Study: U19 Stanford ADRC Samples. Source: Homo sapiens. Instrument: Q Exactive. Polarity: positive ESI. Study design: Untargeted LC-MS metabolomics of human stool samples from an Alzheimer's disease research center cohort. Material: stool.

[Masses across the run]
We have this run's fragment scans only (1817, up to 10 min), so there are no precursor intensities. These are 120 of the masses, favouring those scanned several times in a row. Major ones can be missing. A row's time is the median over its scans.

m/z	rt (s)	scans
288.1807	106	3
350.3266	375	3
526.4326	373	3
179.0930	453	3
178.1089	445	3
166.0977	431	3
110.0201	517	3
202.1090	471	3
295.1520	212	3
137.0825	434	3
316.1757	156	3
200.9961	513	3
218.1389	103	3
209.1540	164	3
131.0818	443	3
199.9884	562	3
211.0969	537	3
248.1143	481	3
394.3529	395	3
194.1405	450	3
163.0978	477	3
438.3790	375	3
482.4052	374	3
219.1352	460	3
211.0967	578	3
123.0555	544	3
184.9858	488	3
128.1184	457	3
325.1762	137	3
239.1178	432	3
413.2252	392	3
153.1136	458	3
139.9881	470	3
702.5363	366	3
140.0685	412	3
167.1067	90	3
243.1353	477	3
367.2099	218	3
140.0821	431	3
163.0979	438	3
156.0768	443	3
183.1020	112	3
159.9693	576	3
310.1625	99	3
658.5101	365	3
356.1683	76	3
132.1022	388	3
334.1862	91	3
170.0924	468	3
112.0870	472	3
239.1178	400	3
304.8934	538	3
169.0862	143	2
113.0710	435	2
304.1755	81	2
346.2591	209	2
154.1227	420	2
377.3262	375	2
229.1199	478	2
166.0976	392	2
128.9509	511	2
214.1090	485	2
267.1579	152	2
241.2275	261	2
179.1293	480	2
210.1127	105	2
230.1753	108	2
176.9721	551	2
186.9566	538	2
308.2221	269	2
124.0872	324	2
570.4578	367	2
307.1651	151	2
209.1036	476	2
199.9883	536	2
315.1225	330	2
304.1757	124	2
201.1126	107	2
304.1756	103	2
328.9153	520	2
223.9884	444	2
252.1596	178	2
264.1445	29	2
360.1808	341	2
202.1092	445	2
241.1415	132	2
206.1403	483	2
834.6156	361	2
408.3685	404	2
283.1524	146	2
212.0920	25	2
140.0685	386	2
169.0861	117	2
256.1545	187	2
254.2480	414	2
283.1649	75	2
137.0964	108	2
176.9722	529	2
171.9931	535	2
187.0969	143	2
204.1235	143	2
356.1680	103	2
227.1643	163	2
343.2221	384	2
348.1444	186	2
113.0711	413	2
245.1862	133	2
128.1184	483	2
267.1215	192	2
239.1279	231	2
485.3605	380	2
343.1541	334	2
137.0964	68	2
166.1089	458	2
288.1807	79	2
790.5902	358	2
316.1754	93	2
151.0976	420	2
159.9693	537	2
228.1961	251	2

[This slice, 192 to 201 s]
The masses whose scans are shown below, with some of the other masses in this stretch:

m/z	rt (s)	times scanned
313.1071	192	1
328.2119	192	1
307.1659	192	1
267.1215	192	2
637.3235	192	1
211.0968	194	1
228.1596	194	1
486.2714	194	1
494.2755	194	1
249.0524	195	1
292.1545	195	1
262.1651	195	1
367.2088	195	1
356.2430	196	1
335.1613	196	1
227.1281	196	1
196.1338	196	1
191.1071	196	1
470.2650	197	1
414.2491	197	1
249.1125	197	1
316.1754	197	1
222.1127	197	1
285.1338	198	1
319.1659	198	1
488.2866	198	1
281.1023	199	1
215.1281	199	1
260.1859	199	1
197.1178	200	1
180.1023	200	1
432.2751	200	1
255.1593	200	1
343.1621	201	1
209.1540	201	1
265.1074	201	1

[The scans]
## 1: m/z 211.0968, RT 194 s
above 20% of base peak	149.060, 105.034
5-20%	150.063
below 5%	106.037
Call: [M+H]+ of C11H14O4; a weak lead is 2-(2-Hydroxyethoxy)ethyl benzoate, O=C(OCCOCCO)c1ccccc1 or something close to it. Likely class: Benzene and substituted derivatives.
Structure candidates for C11H14O4 [M+H]+, most likely first:
- 2-(2-Hydroxyethoxy)ethyl benzoate, O=C(OCCOCCO)c1ccccc1: 0.44
- none of these: 0.56
Fragment ions:
- m/z 149.060 C9H9O2+
- m/z 105.034 C7H5O+

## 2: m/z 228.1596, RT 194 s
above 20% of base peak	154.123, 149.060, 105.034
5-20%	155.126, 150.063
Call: C12H22NO3+; most likely C12H21NO3 as [M+H]+. No structure assigned.
Structure candidates for C12H21NO3 [M+H]+, most likely first:
- 2-[1-[(propanoylamino)methyl]cyclohexyl]acetic acid, CCC(=O)NCC1(CC(=O)O)CCCCC1: 0.41
- none of these: 0.59
Fragment ions:
- m/z 154.123 C9H16NO+
- m/z 105.034 C7H5O+

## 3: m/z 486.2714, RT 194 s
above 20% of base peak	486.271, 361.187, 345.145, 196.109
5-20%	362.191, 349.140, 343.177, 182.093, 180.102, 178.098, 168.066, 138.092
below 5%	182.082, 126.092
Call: Low-mass fragments fit 168.066 C8H10NO3+, 138.092 C8H12NO+.

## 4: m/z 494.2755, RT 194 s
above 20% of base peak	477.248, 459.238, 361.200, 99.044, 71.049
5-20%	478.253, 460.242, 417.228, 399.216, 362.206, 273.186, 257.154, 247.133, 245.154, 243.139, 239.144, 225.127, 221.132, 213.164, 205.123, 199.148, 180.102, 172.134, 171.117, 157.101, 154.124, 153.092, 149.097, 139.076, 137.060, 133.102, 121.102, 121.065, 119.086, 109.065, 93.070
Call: C26H40NO8+; most likely C26H36O8 as [M+NH4]+. No structure assigned.
Fragment ions:
- m/z 477.248 C26H37O8+
- m/z 459.238 C26H35O7+
- m/z 417.228 C24H33O6+
- m/z 399.216 C24H31O5+
- m/z 361.200 C21H29O5+
- m/z 273.186 C18H25O2+
- m/z 257.154 C17H21O2+
- m/z 247.133 C15H19O3+
- m/z 245.154 C16H21O2+
- m/z 243.139 C16H19O2+
- m/z 239.144 C17H19O+
- m/z 225.127 C16H17O+
- m/z 221.132 C17H17+
- m/z 213.164 C16H21+
- m/z 205.123 C13H17O2+
- m/z 199.148 C15H19+
- m/z 180.102 C10H14NO2+
- m/z 172.134 C9H18NO2+
- m/z 171.117 C13H15+
- m/z 157.101 C12H13+
- m/z 154.124 C9H16NO+
- m/z 153.092 C9H13O2+
- m/z 149.097 C10H13O+
- m/z 139.076 C8H11O2+
- m/z 137.060 C8H9O2+
- m/z 133.102 C10H13+
- m/z 121.102 C9H13+
- m/z 121.065 C8H9O+
- m/z 119.086 C9H11+
- m/z 109.065 C7H9O+
- m/z 99.044 C5H7O2+
- m/z 93.070 C7H9+
- m/z 71.049 C4H7O+

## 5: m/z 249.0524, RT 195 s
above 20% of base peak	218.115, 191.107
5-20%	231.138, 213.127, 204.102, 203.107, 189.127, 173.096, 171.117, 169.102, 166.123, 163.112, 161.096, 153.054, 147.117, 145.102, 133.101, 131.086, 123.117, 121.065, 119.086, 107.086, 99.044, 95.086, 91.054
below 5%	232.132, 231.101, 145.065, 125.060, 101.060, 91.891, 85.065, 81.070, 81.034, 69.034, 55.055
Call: Elutes with scan 1, and the two masses fit one molecule, C11H14O4, as [M+H]+ there and [M+K]+ here. The ion is then C11H14KO4+.

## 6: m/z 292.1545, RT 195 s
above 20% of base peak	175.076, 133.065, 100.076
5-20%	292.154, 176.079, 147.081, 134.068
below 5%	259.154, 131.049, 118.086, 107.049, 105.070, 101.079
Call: Ion formula C16H22NO4+; adduct and structure open.
Fragment ions:
- m/z 292.154 C16H22NO4+ (precursor)
- m/z 175.076 C11H11O2+
- m/z 147.081 C10H11O+
- m/z 133.065 C9H9O+
- m/z 131.049 C9H7O+
- m/z 118.086 C5H12NO2+
- m/z 107.049 C7H7O+
- m/z 105.070 C8H9+
- m/z 100.076 C5H10NO+

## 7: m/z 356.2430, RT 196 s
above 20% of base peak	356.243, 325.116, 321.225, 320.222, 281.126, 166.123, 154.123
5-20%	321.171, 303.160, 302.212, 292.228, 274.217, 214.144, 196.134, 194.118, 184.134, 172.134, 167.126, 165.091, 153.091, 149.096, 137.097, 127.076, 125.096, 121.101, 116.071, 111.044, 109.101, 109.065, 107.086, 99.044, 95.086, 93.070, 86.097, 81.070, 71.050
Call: C19H34NO5+; most likely C19H33NO5 as [M+H]+. No structure assigned.
Fragment ions:
- m/z 356.243 C19H34NO5+ (precursor)
- m/z 320.222 C19H30NO3+
- m/z 302.212 C19H28NO2+
- m/z 292.228 C18H30NO2+
- m/z 274.217 C18H28NO+
- m/z 214.144 C11H20NO3+
- m/z 196.134 C11H18NO2+
- m/z 194.118 C11H16NO2+
- m/z 184.134 C10H18NO2+
- m/z 172.134 C9H18NO2+
- m/z 166.123 C10H16NO+
- m/z 165.091 C10H13O2+
- m/z 154.123 C9H16NO+
- m/z 153.091 C9H13O2+
- m/z 149.096 C10H13O+
- m/z 137.097 C9H13O+
- m/z 127.076 C7H11O2+
- m/z 125.096 C8H13O+
- m/z 121.101 C9H13+
- m/z 116.071 C5H10NO2+
- m/z 111.044 C6H7O2+
- m/z 109.101 C8H13+
- m/z 109.065 C7H9O+
- m/z 107.086 C8H11+
- m/z 99.044 C5H7O2+
- m/z 95.086 C7H11+
- m/z 93.070 C7H9+
- m/z 86.097 C5H12N+
- m/z 81.070 C6H9+
- m/z 71.050 C4H7O+

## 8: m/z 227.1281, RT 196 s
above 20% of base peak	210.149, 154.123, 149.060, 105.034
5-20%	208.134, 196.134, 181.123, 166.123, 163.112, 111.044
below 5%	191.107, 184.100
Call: Ion formula C12H19O4+; adduct and structure open. Possibly formed in the source.
Fragment ions:
- m/z 191.107 C12H15O2+
- m/z 181.123 C11H17O2+
- m/z 163.112 C11H15O+
- m/z 149.060 C9H9O2+
- m/z 111.044 C6H7O2+
- m/z 105.034 C7H5O+

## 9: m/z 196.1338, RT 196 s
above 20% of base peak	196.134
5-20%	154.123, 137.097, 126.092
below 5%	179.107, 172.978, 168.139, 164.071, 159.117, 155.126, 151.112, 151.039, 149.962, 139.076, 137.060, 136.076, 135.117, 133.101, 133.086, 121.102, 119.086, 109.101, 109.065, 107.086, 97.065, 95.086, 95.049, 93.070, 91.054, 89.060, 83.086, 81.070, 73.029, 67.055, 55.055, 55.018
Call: Tentative composition C11H18NO2+.
Fragment ions:
- m/z 196.134 C11H18NO2+ (precursor)
- m/z 179.107 C11H15O2+
- m/z 168.139 C10H18NO+
- m/z 154.123 C9H16NO+
- m/z 151.112 C10H15O+
- m/z 139.076 C8H11O2+
- m/z 137.097 C9H13O+
- m/z 137.060 C8H9O2+
- m/z 136.076 C8H10NO+
- m/z 135.117 C10H15+
- m/z 133.101 C10H13+
- m/z 126.092 C7H12NO+
- m/z 121.102 C9H13+
- m/z 119.086 C9H11+
- m/z 109.101 C8H13+
- m/z 109.065 C7H9O+
- m/z 107.086 C8H11+
- m/z 97.065 C6H9O+
- m/z 95.086 C7H11+
- m/z 95.049 C6H7O+
- m/z 93.070 C7H9+
- m/z 91.054 C7H7+
- m/z 83.086 C6H11+
- m/z 81.070 C6H9+
- m/z 73.029 C3H5O2+
- m/z 67.055 C5H7+
- m/z 55.055 C4H7+
- m/z 55.018 C3H3O+

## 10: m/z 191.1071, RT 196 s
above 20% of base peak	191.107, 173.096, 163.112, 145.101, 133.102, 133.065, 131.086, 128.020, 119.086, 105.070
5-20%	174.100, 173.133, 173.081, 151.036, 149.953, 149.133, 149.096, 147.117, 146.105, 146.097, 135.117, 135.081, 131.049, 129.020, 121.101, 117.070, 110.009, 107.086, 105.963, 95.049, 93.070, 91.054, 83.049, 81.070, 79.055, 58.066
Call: Ion formula C12H15O2+; adduct and structure open. Possibly formed in the source.
Fragment ions:
- m/z 191.107 C12H15O2+ (precursor)
- m/z 173.096 C12H13O+
- m/z 163.112 C11H15O+
- m/z 149.096 C10H13O+
- m/z 147.117 C11H15+
- m/z 145.101 C11H13+
- m/z 135.117 C10H15+
- m/z 135.081 C9H11O+
- m/z 133.102 C10H13+
- m/z 133.065 C9H9O+
- m/z 131.086 C10H11+
- m/z 131.049 C9H7O+
- m/z 121.101 C9H13+
- m/z 119.086 C9H11+
- m/z 117.070 C9H9+
- m/z 107.086 C8H11+
- m/z 105.070 C8H9+
- m/z 95.049 C6H7O+
- m/z 93.070 C7H9+
- m/z 91.054 C7H7+
- m/z 83.049 C5H7O+
- m/z 81.070 C6H9+
- m/z 79.055 C6H7+

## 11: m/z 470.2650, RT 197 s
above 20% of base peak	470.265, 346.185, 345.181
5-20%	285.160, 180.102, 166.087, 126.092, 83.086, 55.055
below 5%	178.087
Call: Tentative composition C26H36N3O5+. Possibly formed in the source.
Fragment ions:
- m/z 470.265 C26H36N3O5+ (precursor)
- m/z 345.181 C19H25N2O4+
- m/z 285.160 C17H21N2O2+
- m/z 180.102 C10H14NO2+
- m/z 178.087 C10H12NO2+
- m/z 166.087 C9H12NO2+
- m/z 126.092 C7H12NO+
- m/z 83.086 C6H11+
- m/z 55.055 C4H7+

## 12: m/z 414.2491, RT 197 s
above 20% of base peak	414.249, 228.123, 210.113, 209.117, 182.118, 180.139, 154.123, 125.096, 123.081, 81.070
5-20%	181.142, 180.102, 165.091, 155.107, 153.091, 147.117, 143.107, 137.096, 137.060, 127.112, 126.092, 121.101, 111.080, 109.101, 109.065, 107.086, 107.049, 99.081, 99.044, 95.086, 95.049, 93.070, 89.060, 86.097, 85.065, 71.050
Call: Tentative formulas, best first: C21H36NO7+ 0.88. If C21H36NO7+: fragment formulas: 228.123 C11H18NO4+, 210.113 C11H16NO3+, 209.117 C12H17O3+, 182.118 C10H16NO2+, 180.139 C11H18NO+, 180.102 C10H14NO2+, 165.091 C10H13O2+, 155.107 C9H15O2+, 154.123 C9H16NO+, 153.091 C9H13O2+, 147.117 C11H15+, 143.107 C8H15O2+, 137.096 C9H13O+, 137.060 C8H9O2+, 127.112 C8H15O+, 125.096 C8H13O+, 123.081 C8H11O+, 121.101 C9H13+, 111.080 C7H11O+, 109.101 C8H13+, 109.065 C7H9O+, 107.086 C8H11+, 107.049 C7H7O+, 99.081 C6H11O+, 99.044 C5H7O2+, 95.086 C7H11+, 95.049 C6H7O+, 93.070 C7H9+, 89.060 C4H9O2+, 85.065 C5H9O+, 81.070 C6H9+, 71.050 C4H7O+.

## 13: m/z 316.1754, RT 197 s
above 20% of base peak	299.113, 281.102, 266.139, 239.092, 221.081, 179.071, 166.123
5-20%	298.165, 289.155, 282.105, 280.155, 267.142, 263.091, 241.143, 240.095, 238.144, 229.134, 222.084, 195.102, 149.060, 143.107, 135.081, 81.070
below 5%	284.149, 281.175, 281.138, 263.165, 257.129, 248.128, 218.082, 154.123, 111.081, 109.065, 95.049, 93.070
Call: Tentative composition C15H26NO6+.
Fragment ions:
- m/z 298.165 C15H24NO5+
- m/z 284.149 C14H22NO5+
- m/z 281.138 C15H21O5+
- m/z 280.155 C15H22NO4+
- m/z 266.139 C14H20NO4+
- m/z 248.128 C14H18NO3+
- m/z 241.143 C13H21O4+
- m/z 239.092 C12H15O5+
- m/z 238.144 C13H20NO3+
- m/z 221.081 C12H13O4+
- m/z 218.082 C12H12NO3+
- m/z 195.102 C11H15O3+
- m/z 166.123 C10H16NO+
- m/z 154.123 C9H16NO+
- m/z 149.060 C9H9O2+
- m/z 143.107 C8H15O2+
- m/z 135.081 C9H11O+
- m/z 111.081 C7H11O+
- m/z 109.065 C7H9O+
- m/z 95.049 C6H7O+
- m/z 93.070 C7H9+
- m/z 81.070 C6H9+

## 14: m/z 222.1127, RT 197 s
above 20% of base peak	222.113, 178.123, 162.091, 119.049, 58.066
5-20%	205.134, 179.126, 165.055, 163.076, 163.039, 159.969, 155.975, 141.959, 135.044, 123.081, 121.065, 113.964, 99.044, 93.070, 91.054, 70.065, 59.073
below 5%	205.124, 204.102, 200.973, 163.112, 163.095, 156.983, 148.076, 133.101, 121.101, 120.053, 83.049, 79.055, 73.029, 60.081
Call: Ion formula C12H16NO3+; adduct and structure open.
Fragment ions:
- m/z 222.113 C12H16NO3+ (precursor)
- m/z 204.102 C12H14NO2+
- m/z 178.123 C11H16NO+
- m/z 165.055 C9H9O3+
- m/z 163.112 C11H15O+
- m/z 163.076 C10H11O2+
- m/z 163.039 C9H7O3+
- m/z 162.091 C10H12NO+
- m/z 148.076 C9H10NO+
- m/z 135.044 C8H7O2+
- m/z 133.101 C10H13+
- m/z 123.081 C8H11O+
- m/z 121.101 C9H13+
- m/z 121.065 C8H9O+
- m/z 119.049 C8H7O+
- m/z 99.044 C5H7O2+
- m/z 93.070 C7H9+
- m/z 91.054 C7H7+
- m/z 83.049 C5H7O+
- m/z 79.055 C6H7+
- m/z 73.029 C3H5O2+
- m/z 70.065 C4H8N+
- m/z 60.081 C3H10N+
- m/z 58.066 C3H8N+

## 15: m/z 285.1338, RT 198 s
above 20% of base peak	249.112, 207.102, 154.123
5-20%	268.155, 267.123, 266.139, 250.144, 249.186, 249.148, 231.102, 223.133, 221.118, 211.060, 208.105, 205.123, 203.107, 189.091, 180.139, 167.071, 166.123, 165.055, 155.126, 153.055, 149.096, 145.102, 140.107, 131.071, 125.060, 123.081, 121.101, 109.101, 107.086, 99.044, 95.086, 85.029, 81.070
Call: C14H21O6+; most likely C14H20O6 as [M+H]+. No structure assigned. Some main peaks are unassigned, so the spectrum may be mixed.

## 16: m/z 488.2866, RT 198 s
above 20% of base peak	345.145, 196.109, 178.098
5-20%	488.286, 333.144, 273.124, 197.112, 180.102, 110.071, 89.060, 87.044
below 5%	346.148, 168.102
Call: Low-mass fragments fit 110.071 C5H8N3+, 89.060 C4H9O2+, 87.044 C4H7O2+.

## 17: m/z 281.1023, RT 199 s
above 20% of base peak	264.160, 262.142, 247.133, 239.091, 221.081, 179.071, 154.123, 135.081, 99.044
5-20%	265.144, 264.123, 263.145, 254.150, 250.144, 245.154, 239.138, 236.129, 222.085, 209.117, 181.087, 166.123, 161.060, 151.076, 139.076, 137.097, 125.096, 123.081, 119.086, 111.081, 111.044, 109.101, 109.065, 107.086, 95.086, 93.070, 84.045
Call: Tentative composition C14H17O6+.
Structure candidates for C14H16O6 [M+H]+, most likely first:
- CC(=O)OCC1=C(COC(C)=O)C(=O)C(C)=C(C)C1=O: 0.14
- COc1c(C)c(OC)c2c(c1OC(C)=O)C(C)OC2=O: 0.05
- none of these: 0.81
Fragment ions:
- m/z 239.091 C12H15O5+
- m/z 221.081 C12H13O4+
- m/z 209.117 C12H17O3+
- m/z 181.087 C10H13O3+
- m/z 179.071 C10H11O3+
- m/z 161.060 C10H9O2+
- m/z 151.076 C9H11O2+
- m/z 139.076 C8H11O2+
- m/z 137.097 C9H13O+
- m/z 135.081 C9H11O+
- m/z 125.096 C8H13O+
- m/z 123.081 C8H11O+
- m/z 119.086 C9H11+
- m/z 111.081 C7H11O+
- m/z 111.044 C6H7O2+
- m/z 109.101 C8H13+
- m/z 109.065 C7H9O+
- m/z 107.086 C8H11+
- m/z 99.044 C5H7O2+
- m/z 95.086 C7H11+
- m/z 93.070 C7H9+

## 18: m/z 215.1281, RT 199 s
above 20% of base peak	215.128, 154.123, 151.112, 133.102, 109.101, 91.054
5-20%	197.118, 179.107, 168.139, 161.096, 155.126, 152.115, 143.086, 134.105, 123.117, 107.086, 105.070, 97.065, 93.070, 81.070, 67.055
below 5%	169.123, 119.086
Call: C11H19O4+; most likely C11H18O4 as [M+H]+. No structure assigned.
Fragment ions:
- m/z 215.128 C11H19O4+ (precursor)
- m/z 197.118 C11H17O3+
- m/z 179.107 C11H15O2+
- m/z 169.123 C10H17O2+
- m/z 161.096 C11H13O+
- m/z 151.112 C10H15O+
- m/z 143.086 C11H11+
- m/z 133.102 C10H13+
- m/z 123.117 C9H15+
- m/z 119.086 C9H11+
- m/z 109.101 C8H13+
- m/z 107.086 C8H11+
- m/z 105.070 C8H9+
- m/z 97.065 C6H9O+
- m/z 93.070 C7H9+
- m/z 91.054 C7H7+
- m/z 81.070 C6H9+
- m/z 67.055 C5H7+

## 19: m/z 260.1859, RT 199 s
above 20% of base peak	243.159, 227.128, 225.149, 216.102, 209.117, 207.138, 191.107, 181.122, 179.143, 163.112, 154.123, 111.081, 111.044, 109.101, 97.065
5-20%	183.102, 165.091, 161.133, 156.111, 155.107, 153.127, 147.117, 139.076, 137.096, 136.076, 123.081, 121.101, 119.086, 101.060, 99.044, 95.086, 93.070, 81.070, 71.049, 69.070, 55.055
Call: Ion formula C13H26NO4+; adduct and structure open.
Fragment ions:
- m/z 243.159 C13H23O4+
- m/z 225.149 C13H21O3+
- m/z 207.138 C13H19O2+
- m/z 183.102 C10H15O3+
- m/z 181.122 C11H17O2+
- m/z 179.143 C12H19O+
- m/z 165.091 C10H13O2+
- m/z 163.112 C11H15O+
- m/z 161.133 C12H17+
- m/z 155.107 C9H15O2+
- m/z 154.123 C9H16NO+
- m/z 153.127 C10H17O+
- m/z 147.117 C11H15+
- m/z 139.076 C8H11O2+
- m/z 137.096 C9H13O+
- m/z 123.081 C8H11O+
- m/z 121.101 C9H13+
- m/z 119.086 C9H11+
- m/z 111.081 C7H11O+
- m/z 111.044 C6H7O2+
- m/z 109.101 C8H13+
- m/z 101.060 C5H9O2+
- m/z 99.044 C5H7O2+
- m/z 97.065 C6H9O+
- m/z 95.086 C7H11+
- m/z 93.070 C7H9+
- m/z 81.070 C6H9+
- m/z 71.049 C4H7O+
- m/z 69.070 C5H9+
- m/z 55.055 C4H7+

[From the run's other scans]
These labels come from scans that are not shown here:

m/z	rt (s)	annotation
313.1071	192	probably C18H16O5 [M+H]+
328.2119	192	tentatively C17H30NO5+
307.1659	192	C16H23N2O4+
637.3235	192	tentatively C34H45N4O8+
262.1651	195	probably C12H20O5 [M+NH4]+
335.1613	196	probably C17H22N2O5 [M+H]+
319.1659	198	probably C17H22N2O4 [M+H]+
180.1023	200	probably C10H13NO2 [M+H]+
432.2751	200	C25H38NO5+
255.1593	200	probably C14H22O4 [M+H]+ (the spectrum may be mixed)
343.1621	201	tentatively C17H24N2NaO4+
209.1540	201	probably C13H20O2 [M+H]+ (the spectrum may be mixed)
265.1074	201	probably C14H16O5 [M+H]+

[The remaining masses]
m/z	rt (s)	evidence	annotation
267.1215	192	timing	probably [M+Na]+ of the molecule that gives 262.1651 (C12H20O5)
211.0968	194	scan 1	tentatively 2-(2-Hydroxyethoxy)ethyl benzoate or an isomer, C11H14O4 [M+H]+, usually a lab contaminant
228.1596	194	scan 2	probably C12H21NO3 [M+H]+
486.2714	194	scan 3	unassigned
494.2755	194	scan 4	probably C26H36O8 [M+NH4]+
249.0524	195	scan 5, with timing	probably [M+K]+ of the molecule that gives 211.0968 (tentatively 2-(2-Hydroxyethoxy)ethyl benzoate or an isomer), usually a lab contaminant
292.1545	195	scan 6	C16H22NO4+
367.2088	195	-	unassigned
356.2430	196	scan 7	probably C19H33NO5 [M+H]+
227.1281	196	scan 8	C12H19O4+
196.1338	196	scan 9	tentatively C11H18NO2+
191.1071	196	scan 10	C12H15O2+
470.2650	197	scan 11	tentatively C26H36N3O5+
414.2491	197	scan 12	unassigned
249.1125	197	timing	probably [M+H-2H2O]+ of the molecule that gives 285.1338 (C14H20O6)
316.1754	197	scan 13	tentatively C15H26NO6+
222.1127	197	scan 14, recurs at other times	C12H16NO3+ (perhaps background, or a peak's tail)
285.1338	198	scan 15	probably C14H20O6 [M+H]+ (the spectrum may be mixed)
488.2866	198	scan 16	unassigned
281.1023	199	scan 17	tentatively C14H17O6+
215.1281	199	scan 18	probably C11H18O4 [M+H]+
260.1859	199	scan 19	C13H26NO4+
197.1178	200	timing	probably [M+H-H2O]+ of the molecule that gives 215.1281 (C11H18O4)

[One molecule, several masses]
- At 194 s, 2 masses probably come from one molecule, tentatively 2-(2-Hydroxyethoxy)ethyl benzoate or an isomer (C11H14O4), usually a lab contaminant: 211.0968 [M+H]+ and 249.0524 [M+K]+.
- At 195 s, 2 masses probably come from one molecule, C12H20O5: 262.1651 [M+NH4]+ and 267.1215 [M+Na]+.
- At 198 s, 2 masses probably come from one molecule, C14H20O6: 285.1338 [M+H]+ and 249.1125 [M+H-2H2O]+.
- At 199 s, 2 masses probably come from one molecule, C11H18O4: 215.1281 [M+H]+ and 197.1178 [M+H-H2O]+.